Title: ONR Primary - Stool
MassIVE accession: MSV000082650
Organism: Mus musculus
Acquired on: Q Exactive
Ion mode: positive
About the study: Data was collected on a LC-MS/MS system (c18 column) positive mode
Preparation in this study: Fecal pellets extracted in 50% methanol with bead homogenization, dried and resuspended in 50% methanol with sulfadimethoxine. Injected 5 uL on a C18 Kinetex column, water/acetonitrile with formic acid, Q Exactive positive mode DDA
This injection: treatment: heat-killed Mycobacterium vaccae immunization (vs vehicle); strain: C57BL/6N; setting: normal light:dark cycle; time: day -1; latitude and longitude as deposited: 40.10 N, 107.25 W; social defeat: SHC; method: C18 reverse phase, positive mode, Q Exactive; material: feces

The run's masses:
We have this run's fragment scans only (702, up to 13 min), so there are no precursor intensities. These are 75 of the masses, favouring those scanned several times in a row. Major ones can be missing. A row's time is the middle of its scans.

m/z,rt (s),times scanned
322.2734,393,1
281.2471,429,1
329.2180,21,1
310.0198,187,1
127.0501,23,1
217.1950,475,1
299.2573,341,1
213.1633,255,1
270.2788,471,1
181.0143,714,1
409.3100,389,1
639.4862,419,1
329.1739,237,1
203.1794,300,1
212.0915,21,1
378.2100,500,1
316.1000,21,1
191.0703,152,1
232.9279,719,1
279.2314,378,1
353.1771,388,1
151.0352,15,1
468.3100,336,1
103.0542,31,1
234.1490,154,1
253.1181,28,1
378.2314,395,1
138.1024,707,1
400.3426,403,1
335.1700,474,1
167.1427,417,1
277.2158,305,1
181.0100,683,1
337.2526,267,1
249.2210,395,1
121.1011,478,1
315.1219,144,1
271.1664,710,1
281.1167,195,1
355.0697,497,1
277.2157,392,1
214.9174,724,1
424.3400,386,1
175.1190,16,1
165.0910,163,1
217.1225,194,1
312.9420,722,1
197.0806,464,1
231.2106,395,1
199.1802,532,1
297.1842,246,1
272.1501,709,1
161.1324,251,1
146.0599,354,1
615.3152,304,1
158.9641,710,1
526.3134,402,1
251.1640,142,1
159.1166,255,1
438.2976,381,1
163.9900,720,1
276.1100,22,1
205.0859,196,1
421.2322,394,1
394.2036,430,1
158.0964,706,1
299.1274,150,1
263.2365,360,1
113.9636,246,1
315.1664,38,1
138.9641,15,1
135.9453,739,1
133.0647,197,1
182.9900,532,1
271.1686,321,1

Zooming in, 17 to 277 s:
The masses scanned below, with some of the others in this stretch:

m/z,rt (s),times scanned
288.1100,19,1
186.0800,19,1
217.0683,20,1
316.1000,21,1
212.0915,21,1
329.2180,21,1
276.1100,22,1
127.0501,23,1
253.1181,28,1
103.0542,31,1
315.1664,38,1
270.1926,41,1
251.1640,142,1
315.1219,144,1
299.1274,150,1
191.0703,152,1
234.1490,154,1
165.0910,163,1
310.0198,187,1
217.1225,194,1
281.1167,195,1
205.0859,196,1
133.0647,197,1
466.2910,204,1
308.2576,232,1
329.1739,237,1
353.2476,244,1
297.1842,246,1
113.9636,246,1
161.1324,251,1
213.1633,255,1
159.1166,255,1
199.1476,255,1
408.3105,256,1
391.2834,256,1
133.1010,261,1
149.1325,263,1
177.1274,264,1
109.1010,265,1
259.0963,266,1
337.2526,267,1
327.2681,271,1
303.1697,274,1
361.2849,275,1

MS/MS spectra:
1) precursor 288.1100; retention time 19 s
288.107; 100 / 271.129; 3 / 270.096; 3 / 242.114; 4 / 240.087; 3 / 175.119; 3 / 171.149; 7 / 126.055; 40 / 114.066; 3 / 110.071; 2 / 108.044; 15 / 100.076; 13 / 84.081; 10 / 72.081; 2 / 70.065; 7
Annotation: Low-mass fragments fit 126.055 C6H8NO2+, 114.066 C4H8N3O+, 110.071 C5H8N3+, 108.044 C6H6NO+, 100.076 C5H10NO+, 84.081 C5H10N+, 72.081 C4H10N+, 70.065 C4H8N+. Often a marker: 84.081 (lysine or pipecolate immonium), 70.065 (proline immonium); isomers are possible. Formula candidates: C11H19N3O4P+ 0.24. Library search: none.

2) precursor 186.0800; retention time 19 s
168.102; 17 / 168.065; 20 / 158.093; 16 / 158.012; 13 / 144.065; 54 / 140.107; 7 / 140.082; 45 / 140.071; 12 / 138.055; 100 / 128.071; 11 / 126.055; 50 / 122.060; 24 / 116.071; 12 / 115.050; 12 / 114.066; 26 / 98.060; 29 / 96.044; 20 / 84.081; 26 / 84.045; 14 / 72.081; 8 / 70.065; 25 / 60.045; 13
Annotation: Low-mass fragments fit 140.107 C8H14NO+, 84.081 C5H10N+, 72.081 C4H10N+, 70.065 C4H8N+. Often a marker: 84.081 (lysine or pipecolate immonium), 70.065 (proline immonium); isomers are possible. No confident formula. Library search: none.

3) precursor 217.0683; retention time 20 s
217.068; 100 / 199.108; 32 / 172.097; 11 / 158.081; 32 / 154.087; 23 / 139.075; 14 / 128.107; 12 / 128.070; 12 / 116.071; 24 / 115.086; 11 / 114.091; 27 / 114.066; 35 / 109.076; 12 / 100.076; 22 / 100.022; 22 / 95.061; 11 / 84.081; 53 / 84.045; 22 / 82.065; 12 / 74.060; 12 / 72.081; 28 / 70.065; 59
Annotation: Low-mass fragments fit 114.066 C4H8N3O+, 109.076 C6H9N2+, 95.061 C5H7N2+, 84.045 C4H6NO+, 82.065 C5H8N+, 74.060 C3H8NO+, 70.065 C4H8N+. Often a marker: 84.045 (glutamate or glutamine fragment), 70.065 (proline immonium); isomers are possible. No confident formula. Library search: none.

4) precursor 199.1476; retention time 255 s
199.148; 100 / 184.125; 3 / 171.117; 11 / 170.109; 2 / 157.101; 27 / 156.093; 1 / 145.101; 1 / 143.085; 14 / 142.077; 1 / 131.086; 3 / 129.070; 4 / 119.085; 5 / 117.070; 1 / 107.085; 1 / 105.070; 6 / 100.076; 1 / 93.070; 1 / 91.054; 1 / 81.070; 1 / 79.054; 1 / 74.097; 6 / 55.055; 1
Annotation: Composition C15H19+; not identified further. May be an in-source fragment.
Assigned peaks:
79.054: C6H7+
105.070: C8H9+ loss of C7H10
107.085: C8H11+ loss of C7H8
117.070: C9H9+ loss of C6H10
119.085: C9H11+ loss of C6H8
129.070: C10H9+ loss of C5H10
131.086: C10H11+ loss of C5H8
143.085: C11H11+ loss of C4H8
145.101: C11H13+ loss of C4H6
157.101: C12H13+ loss of C3H6
171.117: C13H15+ loss of C2H4
184.125: C14H16+•
199.148: precursor

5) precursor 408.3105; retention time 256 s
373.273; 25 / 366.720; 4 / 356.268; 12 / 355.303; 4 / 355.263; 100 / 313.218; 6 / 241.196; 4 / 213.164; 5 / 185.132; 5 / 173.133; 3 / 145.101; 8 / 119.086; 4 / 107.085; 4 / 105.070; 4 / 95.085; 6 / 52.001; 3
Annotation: Composition C24H42NO4+; not identified further. Class: Steroids and steroid derivatives.
Assigned peaks:
95.085: C7H11+
105.070: C8H9+
107.085: C8H11+
119.086: C9H11+
145.101: C11H13+
185.132: C14H17+
213.164: C16H21+
355.263: C24H35O2+ loss of 2 H2O + NH3
373.273: C24H37O3+ loss of H2O + NH3

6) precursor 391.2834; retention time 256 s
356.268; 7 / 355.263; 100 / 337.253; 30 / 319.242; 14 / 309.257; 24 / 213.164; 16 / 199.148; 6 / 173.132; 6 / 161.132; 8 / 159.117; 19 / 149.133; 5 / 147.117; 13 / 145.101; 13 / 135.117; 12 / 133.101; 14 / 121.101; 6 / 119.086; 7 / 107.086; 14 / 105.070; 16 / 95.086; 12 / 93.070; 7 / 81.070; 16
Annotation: Likely formula C24H38O4 ([M+H]+, ion C24H39O4+).
Structure candidates for C24H38O4 [M+H]+, most likely first:
CC(CCC(=O)O)C1CCC2C3CC(=O)C4CC(O)CCC4(C)C3CCC12C: 0.09
3beta,7beta-Dihydroxychol-5-en-24-oic Acid, CC(CCC(=O)O)C1CCC2C3C(O)C=C4CC(O)CCC4(C)C3CCC12C: 0.05
something else: 0.86
Assigned peaks:
81.070: C6H9+
93.070: C7H9+
95.086: C7H11+
105.070: C8H9+
107.086: C8H11+
119.086: C9H11+
121.101: C9H13+
133.101: C10H13+
135.117: C10H15+
145.101: C11H13+
147.117: C11H15+
149.133: C11H17+
159.117: C12H15+
161.132: C12H17+
173.132: C13H17+
199.148: C15H19+
213.164: C16H21+
309.257: C23H33+
319.242: C24H31+
337.253: C24H33O+ loss of 3 H2O
355.263: C24H35O2+ loss of 2 H2O

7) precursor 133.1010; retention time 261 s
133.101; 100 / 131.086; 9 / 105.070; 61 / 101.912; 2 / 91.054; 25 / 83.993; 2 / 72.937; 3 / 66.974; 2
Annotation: Composition C10H13+; not identified further.
Assigned peaks:
91.054: C7H7+ loss of C3H6
105.070: C8H9+ loss of C2H4
133.101: precursor

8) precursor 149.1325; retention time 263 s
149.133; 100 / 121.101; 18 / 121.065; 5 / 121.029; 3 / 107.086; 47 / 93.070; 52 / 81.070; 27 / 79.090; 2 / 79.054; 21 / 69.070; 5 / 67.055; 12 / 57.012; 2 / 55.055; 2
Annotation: Composition C11H17+; not identified further.
Assigned peaks:
55.055: C4H7+ loss of C7H10
67.055: C5H7+ loss of C6H10
69.070: C5H9+ loss of C6H8
79.054: C6H7+ loss of C5H10
81.070: C6H9+ loss of C5H8
93.070: C7H9+ loss of C4H8
107.086: C8H11+ loss of C3H6
121.101: C9H13+ loss of C2H4
149.133: precursor

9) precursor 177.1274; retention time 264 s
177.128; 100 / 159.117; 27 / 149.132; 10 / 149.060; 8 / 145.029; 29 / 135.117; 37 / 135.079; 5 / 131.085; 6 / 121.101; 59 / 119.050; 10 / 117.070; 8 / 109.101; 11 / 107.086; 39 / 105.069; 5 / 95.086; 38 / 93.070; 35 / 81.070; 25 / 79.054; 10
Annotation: Composition C12H17O+; not identified further.
Assigned peaks:
79.054: C6H7+ loss of C6H10O
81.070: C6H9+ loss of C6H8O
93.070: C7H9+ loss of C5H8O
95.086: C7H11+ loss of C5H6O
105.069: C8H9+ loss of C4H8O
107.086: C8H11+ loss of C4H6O
109.101: C8H13+ loss of C4H4O
117.070: C9H9+ loss of C3H8O
119.050: C8H7O+ loss of C4H10
121.101: C9H13+ loss of C3H4O
131.085: C10H11+ loss of C2H6O
135.117: C10H15+ loss of C2H2O
149.132: C11H17+ loss of CO
159.117: C12H15+ loss of H2O
177.128: precursor

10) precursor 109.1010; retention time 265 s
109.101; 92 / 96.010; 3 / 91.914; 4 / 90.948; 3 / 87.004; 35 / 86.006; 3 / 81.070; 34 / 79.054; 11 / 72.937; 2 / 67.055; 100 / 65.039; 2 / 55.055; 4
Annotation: Composition C8H13+; not identified further.
Assigned peaks:
67.055: C5H7+ loss of C3H6
79.054: C6H7+ loss of C2H6
81.070: C6H9+ loss of C2H4
109.101: precursor

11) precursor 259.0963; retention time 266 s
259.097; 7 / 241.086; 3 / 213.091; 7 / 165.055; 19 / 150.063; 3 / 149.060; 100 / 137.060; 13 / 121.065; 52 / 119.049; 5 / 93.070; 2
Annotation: [M+H]+ of C15H14O4: O-Desmethylangolensin, CC(C(=O)c1ccc(O)cc1O)c1ccc(O)cc1. Class: Stilbenes.
Structure candidates for C15H14O4 [M+H]+, most likely first:
O-Desmethylangolensin, CC(C(=O)c1ccc(O)cc1O)c1ccc(O)cc1: 0.97
something else: 0.03
Assigned peaks:
119.049: C8H7O+
121.065: C8H9O+
137.060: C8H9O2+
149.060: C9H9O2+
165.055: C9H9O3+ loss of C6H6O
213.091: C14H13O2+ loss of CH2O2
259.097: precursor

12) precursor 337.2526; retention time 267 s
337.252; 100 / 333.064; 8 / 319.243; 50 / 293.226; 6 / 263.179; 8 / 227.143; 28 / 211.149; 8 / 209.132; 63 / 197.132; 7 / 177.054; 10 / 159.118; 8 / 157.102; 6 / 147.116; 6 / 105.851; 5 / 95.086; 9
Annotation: Tentative composition C24H33O+.
Assigned peaks:
95.086: C7H11+
147.116: C11H15+
157.102: C12H13+
159.118: C12H15+
197.132: C15H17+
209.132: C16H17+
211.149: C16H19+
227.143: C16H19O+
263.179: C20H23+ loss of C4H10O
293.226: C22H29+ loss of C2H4O
319.243: C24H31+ loss of H2O
337.252: precursor

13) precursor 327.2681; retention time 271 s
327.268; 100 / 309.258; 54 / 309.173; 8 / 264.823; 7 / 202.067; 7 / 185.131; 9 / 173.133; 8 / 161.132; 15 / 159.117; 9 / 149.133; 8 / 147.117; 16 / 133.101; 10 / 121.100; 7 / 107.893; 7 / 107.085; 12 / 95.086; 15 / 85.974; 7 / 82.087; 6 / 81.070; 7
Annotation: Composition C23H35O+; not identified further.
Structure candidates, most likely first:
C=C(C)C1=C(C)CC2C3CC=C4CC(O)CCC4(C)C3CCC12C as [M+H]+: 0.07
Dimepregnen, CC(=O)C1C(C)CC2C3CC(C)C4=CC(O)CCC4(C)C3CCC21C as [M+H-H2O]+: 0.04
C=C(C)C1C=CC2C3CC=C4CC(C)(O)CCC4(C)C3CCC12C as [M+H]+: 0.04
CC(=O)C1(C)C(C)CC2C3CCC4=CC(O)CCC4(C)C3CCC21C as [M+H-H2O]+: 0.04
CC12CCC3C(CC=C4CCCCC43C)C1CC(C1CCC1)C2=O as [M+H]+: 0.03
something else: 0.78
Assigned peaks:
81.070: C6H9+
95.086: C7H11+
107.085: C8H11+
121.100: C9H13+
133.101: C10H13+
147.117: C11H15+
149.133: C11H17+
159.117: C12H15+
161.132: C12H17+
173.133: C13H17+
309.258: C23H33+ loss of H2O
327.268: precursor

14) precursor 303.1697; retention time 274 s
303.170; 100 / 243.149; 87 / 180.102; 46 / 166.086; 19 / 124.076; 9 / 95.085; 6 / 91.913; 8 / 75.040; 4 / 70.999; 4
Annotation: Likely formula C17H22N2O3 ([M+H]+, ion C17H23N2O3+).
Structure candidates for C17H22N2O3 [M+H]+, most likely first:
CCC1=C(C)C(=O)NC1=Cc1[nH]c(C)c(CCC(=O)O)c1C: 0.17
CCC1=C(C)C(=O)NC1=Cc1[nH]c(C)c(CC(=O)OC)c1C: 0.04
C=CC1=C(C)C(Cc2[nH]cc(CCC(=O)OC)c2C)NC1=O: 0.04
something else: 0.75
Assigned peaks:
95.085: C7H11+
124.076: C7H10NO+
166.086: C9H12NO2+
180.102: C10H14NO2+
243.149: C15H19N2O+ loss of C2H4O2
303.170: precursor

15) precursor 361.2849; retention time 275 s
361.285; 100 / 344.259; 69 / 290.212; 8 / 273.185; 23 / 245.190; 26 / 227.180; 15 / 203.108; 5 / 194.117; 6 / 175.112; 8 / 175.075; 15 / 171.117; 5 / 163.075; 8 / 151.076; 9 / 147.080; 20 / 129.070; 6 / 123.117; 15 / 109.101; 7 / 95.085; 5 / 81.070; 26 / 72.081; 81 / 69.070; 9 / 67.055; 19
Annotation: Composition C22H37N2O2+; not identified further.
Assigned peaks:
67.055: C5H7+
69.070: C5H9+
72.081: C4H10N+
81.070: C6H9+
95.085: C7H11+
109.101: C8H13+
123.117: C9H15+
129.070: C10H9+
147.080: C10H11O+
151.076: C9H11O2+
163.075: C10H11O2+
171.117: C13H15+
175.075: C11H11O2+
175.112: C12H15O+
194.117: C11H16NO2+
203.108: C13H15O2+
227.180: C17H23+
245.190: C17H25O+
273.185: C18H25O2+ loss of C4H12N2
290.212: C18H28NO2+ loss of C4H9N
344.259: C22H34NO2+ loss of NH3
361.285: precursor

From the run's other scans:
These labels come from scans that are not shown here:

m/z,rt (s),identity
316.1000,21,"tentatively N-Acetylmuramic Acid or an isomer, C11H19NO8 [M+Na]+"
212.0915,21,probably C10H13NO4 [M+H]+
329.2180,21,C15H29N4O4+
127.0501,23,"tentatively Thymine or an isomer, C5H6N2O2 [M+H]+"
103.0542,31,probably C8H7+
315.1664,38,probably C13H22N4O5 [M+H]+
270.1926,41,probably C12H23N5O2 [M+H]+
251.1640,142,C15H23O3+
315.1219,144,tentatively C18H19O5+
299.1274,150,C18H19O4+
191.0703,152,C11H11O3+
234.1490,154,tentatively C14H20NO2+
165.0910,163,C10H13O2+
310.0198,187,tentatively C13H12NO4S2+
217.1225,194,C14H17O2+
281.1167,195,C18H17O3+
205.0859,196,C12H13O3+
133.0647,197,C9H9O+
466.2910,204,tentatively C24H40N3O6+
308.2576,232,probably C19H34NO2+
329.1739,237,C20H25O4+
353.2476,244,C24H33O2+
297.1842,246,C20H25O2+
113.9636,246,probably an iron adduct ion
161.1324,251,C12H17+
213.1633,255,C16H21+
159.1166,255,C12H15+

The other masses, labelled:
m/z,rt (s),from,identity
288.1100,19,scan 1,no label
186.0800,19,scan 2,no label
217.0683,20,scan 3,no label
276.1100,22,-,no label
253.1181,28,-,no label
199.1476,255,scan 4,C15H19+
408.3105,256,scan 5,C24H42NO4+
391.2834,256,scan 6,probably C24H38O4 [M+H]+
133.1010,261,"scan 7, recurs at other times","C10H13+ (perhaps background, or a peak's tail)"
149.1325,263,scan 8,C11H17+
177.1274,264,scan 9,C12H17O+
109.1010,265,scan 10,C8H13+
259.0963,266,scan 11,"O-Desmethylangolensin, C15H14O4 [M+H]+"
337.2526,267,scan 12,tentatively C24H33O+
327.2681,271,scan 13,C23H35O+
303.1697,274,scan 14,probably C17H22N2O3 [M+H]+
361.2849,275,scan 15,C22H37N2O2+